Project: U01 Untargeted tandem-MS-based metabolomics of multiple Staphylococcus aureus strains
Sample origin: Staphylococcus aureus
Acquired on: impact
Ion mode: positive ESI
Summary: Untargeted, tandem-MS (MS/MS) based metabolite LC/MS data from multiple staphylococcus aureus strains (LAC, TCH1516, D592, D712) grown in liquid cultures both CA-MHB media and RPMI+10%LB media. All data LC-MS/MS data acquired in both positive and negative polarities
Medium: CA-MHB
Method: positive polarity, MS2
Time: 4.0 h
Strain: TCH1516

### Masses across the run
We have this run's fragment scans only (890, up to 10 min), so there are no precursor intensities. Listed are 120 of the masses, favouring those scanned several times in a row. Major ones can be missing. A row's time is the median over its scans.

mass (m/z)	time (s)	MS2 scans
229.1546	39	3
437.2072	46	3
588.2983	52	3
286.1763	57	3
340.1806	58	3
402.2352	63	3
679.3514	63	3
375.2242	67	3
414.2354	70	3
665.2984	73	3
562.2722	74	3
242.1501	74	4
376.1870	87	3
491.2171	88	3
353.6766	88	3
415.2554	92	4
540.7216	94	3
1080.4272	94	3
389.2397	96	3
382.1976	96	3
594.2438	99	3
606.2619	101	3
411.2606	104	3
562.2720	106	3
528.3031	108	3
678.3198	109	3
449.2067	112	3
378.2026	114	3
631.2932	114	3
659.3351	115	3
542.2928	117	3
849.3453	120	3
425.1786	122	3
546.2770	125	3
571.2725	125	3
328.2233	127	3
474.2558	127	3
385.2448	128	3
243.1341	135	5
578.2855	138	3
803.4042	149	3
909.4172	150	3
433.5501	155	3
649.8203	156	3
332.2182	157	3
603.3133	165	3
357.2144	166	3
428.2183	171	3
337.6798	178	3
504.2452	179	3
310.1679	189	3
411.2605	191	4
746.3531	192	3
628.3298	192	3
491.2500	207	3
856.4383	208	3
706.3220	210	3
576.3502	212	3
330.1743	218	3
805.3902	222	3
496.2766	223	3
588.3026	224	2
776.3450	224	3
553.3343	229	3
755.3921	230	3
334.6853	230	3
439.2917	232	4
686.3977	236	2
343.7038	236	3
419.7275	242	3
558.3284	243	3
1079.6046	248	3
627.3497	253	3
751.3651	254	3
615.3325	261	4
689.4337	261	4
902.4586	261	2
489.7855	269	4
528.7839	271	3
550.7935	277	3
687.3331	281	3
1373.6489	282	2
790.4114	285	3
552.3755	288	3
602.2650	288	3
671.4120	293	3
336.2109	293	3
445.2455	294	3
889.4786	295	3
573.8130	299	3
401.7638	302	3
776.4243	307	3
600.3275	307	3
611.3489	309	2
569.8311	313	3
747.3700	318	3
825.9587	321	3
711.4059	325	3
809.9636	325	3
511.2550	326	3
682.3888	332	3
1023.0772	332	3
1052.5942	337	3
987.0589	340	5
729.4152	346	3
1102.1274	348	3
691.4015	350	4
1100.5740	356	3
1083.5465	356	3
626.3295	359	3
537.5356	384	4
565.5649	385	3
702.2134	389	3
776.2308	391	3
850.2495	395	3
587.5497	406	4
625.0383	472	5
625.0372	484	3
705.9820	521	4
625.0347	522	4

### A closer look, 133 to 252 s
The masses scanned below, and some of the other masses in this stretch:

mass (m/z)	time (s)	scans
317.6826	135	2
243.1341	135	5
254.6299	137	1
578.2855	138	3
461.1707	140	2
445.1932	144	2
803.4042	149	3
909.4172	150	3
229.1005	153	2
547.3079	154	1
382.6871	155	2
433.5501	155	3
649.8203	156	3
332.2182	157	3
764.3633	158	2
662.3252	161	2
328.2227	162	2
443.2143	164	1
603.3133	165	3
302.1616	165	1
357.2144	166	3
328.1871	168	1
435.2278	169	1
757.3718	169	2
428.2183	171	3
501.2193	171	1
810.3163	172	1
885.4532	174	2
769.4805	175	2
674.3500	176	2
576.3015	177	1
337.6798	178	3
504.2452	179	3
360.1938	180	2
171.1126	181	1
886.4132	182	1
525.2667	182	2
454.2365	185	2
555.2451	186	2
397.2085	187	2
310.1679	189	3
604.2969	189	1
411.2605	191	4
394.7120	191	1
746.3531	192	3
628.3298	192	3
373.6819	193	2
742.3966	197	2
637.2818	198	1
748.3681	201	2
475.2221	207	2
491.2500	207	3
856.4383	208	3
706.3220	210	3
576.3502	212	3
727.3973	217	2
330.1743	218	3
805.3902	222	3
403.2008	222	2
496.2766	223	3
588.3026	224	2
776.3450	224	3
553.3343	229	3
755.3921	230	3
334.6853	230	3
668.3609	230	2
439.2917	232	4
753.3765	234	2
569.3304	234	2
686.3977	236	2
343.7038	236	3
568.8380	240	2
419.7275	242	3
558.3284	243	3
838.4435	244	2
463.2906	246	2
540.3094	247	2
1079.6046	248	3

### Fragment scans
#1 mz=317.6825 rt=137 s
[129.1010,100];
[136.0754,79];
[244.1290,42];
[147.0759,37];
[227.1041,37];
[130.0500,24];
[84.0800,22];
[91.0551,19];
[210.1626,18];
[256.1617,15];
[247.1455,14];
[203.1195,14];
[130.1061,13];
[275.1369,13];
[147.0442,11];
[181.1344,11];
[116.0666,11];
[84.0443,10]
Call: Small ions: 84.0800 C5H10N+, 84.0443 C4H6NO+. No confident formula. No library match.

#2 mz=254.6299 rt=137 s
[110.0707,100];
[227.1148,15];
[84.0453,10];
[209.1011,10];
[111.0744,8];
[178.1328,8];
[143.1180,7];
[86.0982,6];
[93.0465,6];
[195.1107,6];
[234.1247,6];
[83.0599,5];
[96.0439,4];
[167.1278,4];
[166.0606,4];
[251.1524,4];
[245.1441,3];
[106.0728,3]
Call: No confident formula. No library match.

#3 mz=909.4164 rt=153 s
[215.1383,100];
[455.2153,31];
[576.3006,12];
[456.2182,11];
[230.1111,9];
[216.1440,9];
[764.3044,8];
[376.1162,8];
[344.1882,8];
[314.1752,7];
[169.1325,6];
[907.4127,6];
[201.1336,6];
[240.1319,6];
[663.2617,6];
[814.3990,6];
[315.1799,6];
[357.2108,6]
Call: Composition C40H61N8O16+; not identified further. A better scan would help confirm this. (p = 0.94).
Candidates for C20H30N4O8 [2M+H]+, with the chance of each:
CC(C)C(NC(=O)C1CCCN1C(=O)C(CCC(=O)O)NC(=O)C1CCC(=O)N1)C(=O)O (in silico): 17%
none of these: 83%
Assigned peaks:
240.1319: C11H18N3O3+
215.1383: C10H19N2O3+
201.1336: C8H17N4O2+
169.1325: C9H17N2O+

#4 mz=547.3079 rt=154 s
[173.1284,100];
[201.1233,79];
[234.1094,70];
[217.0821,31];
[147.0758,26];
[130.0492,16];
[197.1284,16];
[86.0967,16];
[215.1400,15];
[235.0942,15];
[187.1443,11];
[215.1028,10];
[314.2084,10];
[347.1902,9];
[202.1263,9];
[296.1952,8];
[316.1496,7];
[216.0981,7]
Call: Likely formula C23H42N6O9 ([M+H]+, ion C23H43N6O9+). (p = 0.97).
Assigned peaks:
347.1902: C14H27N4O6+
316.1496: C13H22N3O6+
296.1952: C15H26N3O3+
201.1233: C9H17N2O3+
197.1284: C10H17N2O2+
187.1443: C9H19N2O2+
173.1284: C8H17N2O2+
147.0758: C5H11N2O3+
130.0492: C5H8NO3+
86.0967: C5H12N+

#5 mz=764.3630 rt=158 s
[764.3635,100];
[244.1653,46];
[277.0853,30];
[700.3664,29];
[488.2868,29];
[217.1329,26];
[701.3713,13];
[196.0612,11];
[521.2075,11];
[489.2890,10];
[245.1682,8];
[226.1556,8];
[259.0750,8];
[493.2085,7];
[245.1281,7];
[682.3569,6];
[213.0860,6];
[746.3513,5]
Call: Likely formula C35H53N7O10S ([M+H]+, ion C35H54N7O10S+). (p = 0.89). Class: Polypeptides.
Candidates for C35H53N7O10S [M+H]+, with the chance of each:
CS(=O)CCC(NC(=O)C(N)CCC(=O)O)C(=O)N1CCCC1C(=O)NC(Cc1ccccc1)C(=O)N1CCCC1C(=O)NC(CCCCN)C(=O)O (in silico): 23%
none of these: 77%
Assigned peaks:
764.3635: C35H54N7O10S+ (precursor)
746.3513: C35H52N7O9S+ (loss of H2O)
245.1281: C14H17N2O2+
244.1653: C11H22N3O3+
217.1329: C13H17N2O+

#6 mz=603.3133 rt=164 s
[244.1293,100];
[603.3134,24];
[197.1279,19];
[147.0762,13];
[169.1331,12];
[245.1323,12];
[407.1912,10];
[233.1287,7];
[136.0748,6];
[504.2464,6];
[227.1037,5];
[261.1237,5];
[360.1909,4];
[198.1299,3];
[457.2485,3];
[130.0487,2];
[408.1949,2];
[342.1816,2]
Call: [M+H]+ of C29H42N6O8; probably CC(C)C(N)C(=O)N1CCCC1C(=O)NC(Cc1ccc(O)cc1)C(=O)N1CCCC1C(=O)NC(CCC(N)=O)C(=O)O or a near isomer. (p = 0.78). Class: Polypeptides.
Assigned peaks:
603.3134: C29H43N6O8+ (precursor)
261.1237: C14H17N2O3+
233.1287: C13H17N2O2+
197.1279: C10H17N2O2+
169.1331: C9H17N2O+
147.0762: C5H11N2O3+
136.0748: C8H10NO+

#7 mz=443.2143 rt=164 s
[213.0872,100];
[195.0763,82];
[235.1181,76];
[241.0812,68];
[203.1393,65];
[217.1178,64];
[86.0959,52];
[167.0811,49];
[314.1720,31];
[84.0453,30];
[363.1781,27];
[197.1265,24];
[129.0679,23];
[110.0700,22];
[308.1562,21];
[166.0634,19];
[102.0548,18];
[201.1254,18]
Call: Ion formula probably C19H31N4O8+. (p = 0.80).
Assigned peaks:
241.0812: C10H13N2O5+
217.1178: C9H17N2O4+
213.0872: C9H13N2O4+
203.1393: C9H19N2O3+
201.1254: C14H17O+
197.1265: C10H17N2O2+
195.0763: C9H11N2O3+
167.0811: C8H11N2O2+
166.0634: C12H8N+
129.0679: C10H9+
110.0700: C5H8N3+
102.0548: C4H8NO2+
86.0959: C5H12N+
84.0453: C4H6NO+

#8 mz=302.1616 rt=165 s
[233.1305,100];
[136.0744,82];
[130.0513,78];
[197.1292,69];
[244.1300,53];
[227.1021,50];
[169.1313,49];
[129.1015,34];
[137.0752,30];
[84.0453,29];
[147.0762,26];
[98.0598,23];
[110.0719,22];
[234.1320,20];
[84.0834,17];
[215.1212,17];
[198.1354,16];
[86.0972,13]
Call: Small ions: 86.0972 C5H12N+, 84.0453 C4H6NO+. No confident formula. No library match.

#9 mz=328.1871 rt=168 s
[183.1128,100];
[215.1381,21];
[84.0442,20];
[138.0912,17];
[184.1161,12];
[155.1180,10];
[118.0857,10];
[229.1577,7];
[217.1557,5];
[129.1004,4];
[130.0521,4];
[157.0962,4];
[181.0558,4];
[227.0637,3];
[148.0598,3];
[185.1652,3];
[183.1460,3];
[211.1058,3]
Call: Ion formula probably C15H26N3O5+. (p = 0.80).
Assigned peaks:
215.1381: C10H19N2O3+
183.1128: C9H15N2O2+
155.1180: C8H15N2O+
138.0912: C8H12NO+
129.1004: C6H13N2O+
118.0857: C5H12NO2+
84.0442: C4H6NO+

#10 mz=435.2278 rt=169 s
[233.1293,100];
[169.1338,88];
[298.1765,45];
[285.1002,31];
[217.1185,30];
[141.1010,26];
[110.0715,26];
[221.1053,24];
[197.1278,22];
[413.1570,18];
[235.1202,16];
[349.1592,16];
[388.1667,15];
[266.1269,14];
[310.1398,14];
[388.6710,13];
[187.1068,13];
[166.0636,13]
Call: Small ions: 169.1338 C9H17N2O+. Formula candidates: C26H31N2O4+ 0.47. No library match.

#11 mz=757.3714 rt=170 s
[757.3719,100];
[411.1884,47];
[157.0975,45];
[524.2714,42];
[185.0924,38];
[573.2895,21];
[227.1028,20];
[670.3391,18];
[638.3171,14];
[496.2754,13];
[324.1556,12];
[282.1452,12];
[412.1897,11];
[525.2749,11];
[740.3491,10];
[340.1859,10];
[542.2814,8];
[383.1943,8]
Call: Likely formula C32H52N8O13 ([M+H]+, ion C32H53N8O13+). (p = 0.97). Class: Polypeptides.
Assigned peaks:
757.3719: C32H53N8O13+ (precursor)
670.3391: C29H48N7O11+ (loss of C3H5NO2)
638.3171: C26H48N5O13+
185.0924: C8H13N2O3+
157.0975: C7H13N2O2+

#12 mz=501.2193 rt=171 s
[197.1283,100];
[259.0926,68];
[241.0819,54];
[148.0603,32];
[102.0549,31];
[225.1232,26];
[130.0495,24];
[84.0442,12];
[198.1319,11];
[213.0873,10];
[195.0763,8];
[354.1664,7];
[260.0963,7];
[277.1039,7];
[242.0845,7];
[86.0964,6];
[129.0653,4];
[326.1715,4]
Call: Likely formula C21H32N4O10 ([M+H]+, ion C21H33N4O10+). (p = 0.89). Class: Polypeptides.
Candidates for C21H32N4O10 [M+H]+, with the chance of each:
CC(C)CC(NC(=O)C1CCC(=O)N1)C(=O)NC(CCC(=O)O)C(=O)NC(CCC(=O)O)C(=O)O (in silico): 8%
CCC(C)C(NC(=O)C1CCC(=O)N1)C(=O)NC(CCC(=O)O)C(=O)NC(CCC(=O)O)C(=O)O (in silico): 7%
none of these: 85%
Assigned peaks:
259.0926: C10H15N2O6+
241.0819: C10H13N2O5+
225.1232: C11H17N2O3+
213.0873: C9H13N2O4+
197.1283: C10H17N2O2+
195.0763: C9H11N2O3+
148.0603: C5H10NO4+
130.0495: C5H8NO3+
129.0653: C5H9N2O2+
102.0549: C4H8NO2+
86.0964: C5H12N+
84.0442: C4H6NO+

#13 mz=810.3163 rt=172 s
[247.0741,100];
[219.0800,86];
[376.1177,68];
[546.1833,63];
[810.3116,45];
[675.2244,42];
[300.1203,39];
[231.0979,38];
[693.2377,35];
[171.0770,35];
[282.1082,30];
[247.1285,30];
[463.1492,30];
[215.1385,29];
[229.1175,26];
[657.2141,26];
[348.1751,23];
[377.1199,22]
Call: Ion formula probably C31H52N7O16S+. (p = 0.66).
Candidates for C31H51N7O16S [M+H]+, with the chance of each:
CSCCC(NC(=O)C(N)CC(=O)O)C(=O)NC(CCC(=O)O)C(=O)NC(CO)C(=O)NC(C(=O)NC(CCC(=O)O)C(=O)NC(C(=O)O)C(C)C)C(C)O (in silico): 12%
none of these: 88%
Assigned peaks:
810.3116: C31H52N7O16S+ (precursor)
215.1385: C10H19N2O3+
171.0770: C7H11N2O3+

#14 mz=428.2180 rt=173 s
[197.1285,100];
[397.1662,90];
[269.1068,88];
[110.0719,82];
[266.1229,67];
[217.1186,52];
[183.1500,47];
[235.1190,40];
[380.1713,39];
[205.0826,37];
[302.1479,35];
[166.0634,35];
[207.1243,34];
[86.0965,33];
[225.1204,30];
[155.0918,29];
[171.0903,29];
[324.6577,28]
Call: Small ions: 86.0965 C5H12N+. No confident formula. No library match.

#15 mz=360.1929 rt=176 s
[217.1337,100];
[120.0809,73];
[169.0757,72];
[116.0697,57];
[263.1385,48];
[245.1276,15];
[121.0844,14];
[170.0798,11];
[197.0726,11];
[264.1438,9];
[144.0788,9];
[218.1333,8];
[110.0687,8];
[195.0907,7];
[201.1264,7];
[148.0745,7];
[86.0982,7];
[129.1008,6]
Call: [M+H]+ of C19H25N3O4; a weak lead is Pro-Phe-Pro, O=C(NC(Cc1ccccc1)C(=O)N1CCCC1C(=O)O)C1CCCN1 or something close to it. (p = 0.51).
Candidates for C19H25N3O4 [M+H]+, with the chance of each:
Pro-Phe-Pro, O=C(NC(Cc1ccccc1)C(=O)N1CCCC1C(=O)O)C1CCCN1: 37%
Phe-Pro-Pro, NC(Cc1ccccc1)C(=O)N1CCCC1C(=O)N1CCCC1C(=O)O: 7%
Pro-Pro-Phe, O=C(O)C(Cc1ccccc1)NC(=O)C1CCCN1C(=O)C1CCCN1: 3%
none of these: 53%
Assigned peaks:
263.1385: C14H19N2O3+ (loss of C5H7NO)
245.1276: C14H17N2O2+
217.1337: C13H17N2O+
201.1264: C14H17O+
195.0907: C13H11N2+
169.0757: C11H9N2+
148.0745: C9H10NO+
144.0788: C10H10N+
129.1008: C6H13N2O+
120.0809: C8H10N+
116.0697: C5H10NO2+

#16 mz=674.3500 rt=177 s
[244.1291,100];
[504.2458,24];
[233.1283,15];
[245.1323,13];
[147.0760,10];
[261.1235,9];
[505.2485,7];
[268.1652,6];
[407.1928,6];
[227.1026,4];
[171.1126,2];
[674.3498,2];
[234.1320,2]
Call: [M+H]+ of C32H47N7O9; a weak lead is CC(N)C(=O)NC(C(=O)N1CCCC1C(=O)NC(Cc1ccc(O)cc1)C(=O)N1CCCC1C(=O)NC(CCC(N)=O)C(=O)O)C(C)C or something close to it. (p = 0.51).
Assigned peaks:
674.3498: C32H48N7O9+ (precursor)
268.1652: C13H22N3O3+
261.1235: C14H17N2O3+
233.1283: C13H17N2O2+
147.0760: C5H11N2O3+

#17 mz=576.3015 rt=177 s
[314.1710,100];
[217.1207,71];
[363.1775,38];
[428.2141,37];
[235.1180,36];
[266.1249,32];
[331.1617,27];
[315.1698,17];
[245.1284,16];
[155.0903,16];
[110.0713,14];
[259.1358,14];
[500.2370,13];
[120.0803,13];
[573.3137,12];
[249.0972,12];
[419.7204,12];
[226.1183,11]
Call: Small ions: 120.0803 C8H10N+. No confident formula. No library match.

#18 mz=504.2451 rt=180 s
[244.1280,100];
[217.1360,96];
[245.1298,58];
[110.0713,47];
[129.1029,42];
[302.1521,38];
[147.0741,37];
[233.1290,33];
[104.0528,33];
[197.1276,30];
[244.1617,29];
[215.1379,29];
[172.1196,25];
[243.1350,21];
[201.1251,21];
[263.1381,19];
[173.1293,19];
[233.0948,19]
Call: Small ions: 129.1029 C6H13N2O+. No confident formula. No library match.

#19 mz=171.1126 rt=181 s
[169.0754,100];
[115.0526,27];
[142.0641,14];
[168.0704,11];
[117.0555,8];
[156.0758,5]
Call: Ion formula probably C8H15N2O2+. Much of the strong signal is not assigned to this ion.

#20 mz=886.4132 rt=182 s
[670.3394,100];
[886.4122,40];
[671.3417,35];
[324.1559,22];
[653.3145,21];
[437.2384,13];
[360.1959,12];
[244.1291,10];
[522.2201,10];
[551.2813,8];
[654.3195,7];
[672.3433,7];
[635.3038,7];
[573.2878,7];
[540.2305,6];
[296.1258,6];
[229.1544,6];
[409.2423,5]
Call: Likely formula C37H59N9O16 ([M+H]+, ion C37H60N9O16+). (p = 0.80).
Assigned peaks:
886.4122: C37H60N9O16+ (precursor)
229.1544: C11H21N2O3+

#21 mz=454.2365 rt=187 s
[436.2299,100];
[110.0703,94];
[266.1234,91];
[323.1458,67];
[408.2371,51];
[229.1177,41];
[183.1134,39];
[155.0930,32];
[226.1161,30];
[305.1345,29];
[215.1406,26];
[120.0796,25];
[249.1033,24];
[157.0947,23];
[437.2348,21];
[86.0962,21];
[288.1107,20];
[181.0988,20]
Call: Small ions: 86.0962 C5H12N+. No confident formula. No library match.

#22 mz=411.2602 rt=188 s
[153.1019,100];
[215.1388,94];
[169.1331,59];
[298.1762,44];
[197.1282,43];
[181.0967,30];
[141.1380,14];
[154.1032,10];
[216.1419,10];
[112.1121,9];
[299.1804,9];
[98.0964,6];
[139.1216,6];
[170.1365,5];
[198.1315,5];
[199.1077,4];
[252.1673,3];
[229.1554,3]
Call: Likely formula C20H34N4O5 ([M+H]+, ion C20H35N4O5+). (p = 0.87).
Assigned peaks:
215.1388: C10H19N2O3+
197.1282: C10H17N2O2+
181.0967: C9H13N2O2+
169.1331: C9H17N2O+
153.1019: C8H13N2O+
141.1380: C8H17N2+
139.1216: C8H15N2+
112.1121: C7H14N+
98.0964: C6H12N+

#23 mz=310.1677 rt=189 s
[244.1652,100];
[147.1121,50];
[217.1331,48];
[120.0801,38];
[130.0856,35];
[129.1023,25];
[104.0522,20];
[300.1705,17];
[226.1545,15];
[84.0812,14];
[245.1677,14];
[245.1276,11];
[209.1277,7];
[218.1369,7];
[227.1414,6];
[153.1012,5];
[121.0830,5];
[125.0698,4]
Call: Small ions: 120.0801 C8H10N+, 84.0812 C5H10N+. No confident formula. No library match.

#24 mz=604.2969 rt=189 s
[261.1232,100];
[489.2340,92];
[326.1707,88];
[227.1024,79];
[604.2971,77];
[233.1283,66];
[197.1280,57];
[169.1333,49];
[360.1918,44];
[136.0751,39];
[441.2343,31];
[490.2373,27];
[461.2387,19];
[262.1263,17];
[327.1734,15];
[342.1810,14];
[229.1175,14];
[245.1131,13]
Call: [M+H]+ of C29H41N5O9; probably beta-casochemotide-1, CC(C)C(NC(=O)C1CCCN1C(=O)C(N)Cc1ccc(O)cc1)C(=O)NC(CCC(=O)O)C(=O)N1CCCC1C(=O)O or a near isomer. (p = 0.74). Class: Polypeptides.
Assigned peaks:
604.2971: C29H42N5O9+ (precursor)
489.2340: C24H33N4O7+
342.1810: C19H24N3O3+
261.1232: C14H17N2O3+
245.1131: C10H17N2O5+
233.1283: C13H17N2O2+
229.1175: C10H17N2O4+
227.1024: C10H15N2O4+
197.1280: C10H17N2O2+
169.1333: C9H17N2O+
136.0751: C8H10NO+

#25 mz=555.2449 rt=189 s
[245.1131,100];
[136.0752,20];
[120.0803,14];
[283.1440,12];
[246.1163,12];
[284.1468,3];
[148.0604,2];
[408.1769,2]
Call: Composition C28H35N4O8+; not identified further. (p = 1.00). Class: Polypeptides.
Assigned peaks:
283.1440: C17H19N2O2+
245.1131: C10H17N2O5+
136.0752: C8H10NO+
120.0803: C8H10N+

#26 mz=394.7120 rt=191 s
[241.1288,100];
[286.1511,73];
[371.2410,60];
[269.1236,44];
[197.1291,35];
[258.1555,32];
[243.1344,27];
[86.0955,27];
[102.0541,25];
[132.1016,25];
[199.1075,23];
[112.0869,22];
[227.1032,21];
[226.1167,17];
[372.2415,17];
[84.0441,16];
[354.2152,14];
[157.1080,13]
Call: Small ions: 102.0541 C4H8NO2+, 86.0955 C5H12N+, 84.0441 C4H6NO+. No confident formula. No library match.

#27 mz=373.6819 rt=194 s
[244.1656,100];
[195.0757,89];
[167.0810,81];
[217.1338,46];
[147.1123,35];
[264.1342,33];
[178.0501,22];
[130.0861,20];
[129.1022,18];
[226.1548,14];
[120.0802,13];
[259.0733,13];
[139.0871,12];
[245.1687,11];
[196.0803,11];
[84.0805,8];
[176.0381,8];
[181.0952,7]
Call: Small ions: 139.0871 C7H11N2O+, 120.0802 C8H10N+, 84.0805 C5H10N+. No confident formula. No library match.

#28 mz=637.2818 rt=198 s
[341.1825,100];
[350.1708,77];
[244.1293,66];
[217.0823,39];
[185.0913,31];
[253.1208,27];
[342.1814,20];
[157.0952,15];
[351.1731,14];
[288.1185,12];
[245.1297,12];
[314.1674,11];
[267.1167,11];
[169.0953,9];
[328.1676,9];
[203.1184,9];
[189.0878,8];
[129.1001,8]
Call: Likely formula C28H40N6O11 ([M+H]+, ion C28H41N6O11+). (p = 0.93). Class: Polypeptides.
Assigned peaks:
288.1185: C11H18N3O6+
253.1208: C17H17O2+
245.1297: C19H17+
203.1184: C12H15N2O+
189.0878: C8H9N6+
185.0913: C8H13N2O3+
169.0953: C8H13N2O2+

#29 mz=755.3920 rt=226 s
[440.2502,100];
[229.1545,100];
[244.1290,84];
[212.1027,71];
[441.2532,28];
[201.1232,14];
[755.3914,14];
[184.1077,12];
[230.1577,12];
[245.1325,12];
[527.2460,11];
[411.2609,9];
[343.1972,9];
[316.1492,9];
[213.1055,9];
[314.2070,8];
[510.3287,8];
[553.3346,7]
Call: Likely formula C33H54N8O12 ([M+H]+, ion C33H55N8O12+). (p = 0.96).
Assigned peaks:
755.3914: C33H55N8O12+ (precursor)
229.1545: C11H21N2O3+
212.1027: C9H14N3O3+
201.1232: C9H17N2O3+
184.1077: C8H14N3O2+

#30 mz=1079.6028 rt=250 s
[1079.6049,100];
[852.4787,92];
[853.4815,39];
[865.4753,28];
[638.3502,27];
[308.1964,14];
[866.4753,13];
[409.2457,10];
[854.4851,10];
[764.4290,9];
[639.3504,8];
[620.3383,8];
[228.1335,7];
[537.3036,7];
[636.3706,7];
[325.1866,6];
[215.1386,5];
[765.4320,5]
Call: [M+H]+ of C49H82N12O15; a weak lead is CCC(C)C(NC(=O)C(N)CC(N)=O)C(=O)N1CCCC1C(=O)N1CCCC1C(=O)NC(CC(C)C)C(=O)NC(C(=O)NC(CCC(N)=O)C(=O)NC(C(=O)N1CCCC1C(=O)NC(C(=O)O)C(C)C)C(C)O)C(C)O or something close to it. (p = 0.51). Class: Polypeptides.
Candidates for C49H82N12O15 [M+H]+, with the chance of each:
CCC(C)C(NC(=O)C(N)CC(N)=O)C(=O)N1CCCC1C(=O)N1CCCC1C(=O)NC(CC(C)C)C(=O)NC(C(=O)NC(CCC(N)=O)C(=O)NC(C(=O)N1CCCC1C(=O)NC(C(=O)O)C(C)C)C(C)O)C(C)O: 34%
CC(C)CC(NC(=O)C1CCCN1C(=O)C1CCCN1C(=O)C(CC(C)C)NC(=O)C(N)CC(N)=O)C(=O)NC(C(=O)NC(CCC(N)=O)C(=O)NC(C(=O)N1CCCC1C(=O)NC(C(=O)O)C(C)C)C(C)O)C(C)O (in silico): 3%
none of these: 63%
Assigned peaks:
1079.6049: C49H83N12O15+ (precursor)
308.1964: C16H26N3O3+
228.1335: C10H18N3O3+
215.1386: C10H19N2O3+

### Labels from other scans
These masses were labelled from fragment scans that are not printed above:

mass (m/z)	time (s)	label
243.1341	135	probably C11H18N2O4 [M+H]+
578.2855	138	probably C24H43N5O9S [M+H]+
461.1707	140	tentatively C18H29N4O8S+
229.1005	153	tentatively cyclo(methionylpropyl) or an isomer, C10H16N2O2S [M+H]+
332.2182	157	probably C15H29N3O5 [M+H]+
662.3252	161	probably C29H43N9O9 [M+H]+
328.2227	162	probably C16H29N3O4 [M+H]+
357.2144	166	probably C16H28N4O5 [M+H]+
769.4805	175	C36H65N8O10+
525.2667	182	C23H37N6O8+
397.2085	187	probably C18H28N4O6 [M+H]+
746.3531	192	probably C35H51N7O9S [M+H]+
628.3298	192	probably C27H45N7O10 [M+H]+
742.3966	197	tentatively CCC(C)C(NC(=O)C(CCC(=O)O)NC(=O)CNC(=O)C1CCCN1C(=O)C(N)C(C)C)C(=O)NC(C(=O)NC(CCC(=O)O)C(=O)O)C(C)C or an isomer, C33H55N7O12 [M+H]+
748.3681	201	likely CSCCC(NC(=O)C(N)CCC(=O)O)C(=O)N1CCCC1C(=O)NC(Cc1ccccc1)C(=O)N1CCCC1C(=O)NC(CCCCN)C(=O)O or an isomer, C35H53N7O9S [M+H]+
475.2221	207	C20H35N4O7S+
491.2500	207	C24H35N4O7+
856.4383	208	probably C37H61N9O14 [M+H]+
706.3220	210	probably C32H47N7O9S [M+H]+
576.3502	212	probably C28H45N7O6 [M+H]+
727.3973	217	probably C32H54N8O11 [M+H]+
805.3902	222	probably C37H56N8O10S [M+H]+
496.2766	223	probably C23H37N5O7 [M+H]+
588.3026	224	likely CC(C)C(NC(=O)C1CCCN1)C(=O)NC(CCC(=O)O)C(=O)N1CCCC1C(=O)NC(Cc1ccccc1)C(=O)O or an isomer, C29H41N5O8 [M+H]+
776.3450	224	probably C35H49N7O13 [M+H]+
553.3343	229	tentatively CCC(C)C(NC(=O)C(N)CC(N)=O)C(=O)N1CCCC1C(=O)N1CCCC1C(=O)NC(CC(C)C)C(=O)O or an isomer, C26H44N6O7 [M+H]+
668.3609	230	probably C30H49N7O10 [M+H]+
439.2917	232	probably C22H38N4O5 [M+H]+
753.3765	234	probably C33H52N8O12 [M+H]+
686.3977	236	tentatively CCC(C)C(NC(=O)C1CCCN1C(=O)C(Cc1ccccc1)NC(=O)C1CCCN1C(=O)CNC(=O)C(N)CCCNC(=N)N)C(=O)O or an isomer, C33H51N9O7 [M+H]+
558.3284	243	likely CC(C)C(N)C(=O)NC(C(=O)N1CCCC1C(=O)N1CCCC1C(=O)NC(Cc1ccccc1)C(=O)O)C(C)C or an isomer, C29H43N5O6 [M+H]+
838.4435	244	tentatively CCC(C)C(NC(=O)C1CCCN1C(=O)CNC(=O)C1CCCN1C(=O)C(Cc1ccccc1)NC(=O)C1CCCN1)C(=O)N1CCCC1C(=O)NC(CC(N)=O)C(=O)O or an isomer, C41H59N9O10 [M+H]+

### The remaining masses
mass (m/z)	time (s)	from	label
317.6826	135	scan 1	unassigned
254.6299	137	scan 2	unassigned
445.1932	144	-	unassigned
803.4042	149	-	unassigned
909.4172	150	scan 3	probably C40H61N8O16+
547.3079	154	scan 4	probably C23H42N6O9 [M+H]+
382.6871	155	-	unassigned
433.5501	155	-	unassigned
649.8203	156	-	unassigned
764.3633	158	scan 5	probably C35H53N7O10S [M+H]+
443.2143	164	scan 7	tentatively C19H31N4O8+
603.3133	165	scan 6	likely CC(C)C(N)C(=O)N1CCCC1C(=O)NC(Cc1ccc(O)cc1)C(=O)N1CCCC1C(=O)NC(CCC(N)=O)C(=O)O or an isomer, C29H42N6O8 [M+H]+
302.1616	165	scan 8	unassigned
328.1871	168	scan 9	tentatively C15H26N3O5+
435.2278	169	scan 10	unassigned
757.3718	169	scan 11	probably C32H52N8O13 [M+H]+
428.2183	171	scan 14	unassigned
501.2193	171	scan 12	probably C21H32N4O10 [M+H]+
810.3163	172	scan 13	tentatively C31H52N7O16S+
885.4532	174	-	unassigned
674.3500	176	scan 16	tentatively CC(N)C(=O)NC(C(=O)N1CCCC1C(=O)NC(Cc1ccc(O)cc1)C(=O)N1CCCC1C(=O)NC(CCC(N)=O)C(=O)O)C(C)C or an isomer, C32H47N7O9 [M+H]+
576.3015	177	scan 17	unassigned
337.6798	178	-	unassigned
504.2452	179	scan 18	unassigned
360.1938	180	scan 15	tentatively Pro-Phe-Pro or an isomer, C19H25N3O4 [M+H]+
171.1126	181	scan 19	tentatively C8H15N2O2+ (the spectrum may be mixed)
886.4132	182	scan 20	probably C37H59N9O16 [M+H]+
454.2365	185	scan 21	unassigned
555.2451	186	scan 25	C28H35N4O8+
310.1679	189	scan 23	unassigned
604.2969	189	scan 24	likely beta-casochemotide-1 or an isomer, C29H41N5O9 [M+H]+
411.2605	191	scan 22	probably C20H34N4O5 [M+H]+
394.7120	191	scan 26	unassigned
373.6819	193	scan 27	unassigned
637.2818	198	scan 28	probably C28H40N6O11 [M+H]+
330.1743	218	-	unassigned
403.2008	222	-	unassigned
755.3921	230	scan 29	probably C33H54N8O12 [M+H]+
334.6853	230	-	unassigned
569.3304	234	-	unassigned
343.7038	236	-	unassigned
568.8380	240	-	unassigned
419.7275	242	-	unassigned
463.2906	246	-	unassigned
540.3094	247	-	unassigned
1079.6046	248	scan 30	tentatively CCC(C)C(NC(=O)C(N)CC(N)=O)C(=O)N1CCCC1C(=O)N1CCCC1C(=O)NC(CC(C)C)C(=O)NC(C(=O)NC(CCC(N)=O)C(=O)NC(C(=O)N1CCCC1C(=O)NC(C(=O)O)C(C)C)C(C)O)C(C)O or an isomer, C49H82N12O15 [M+H]+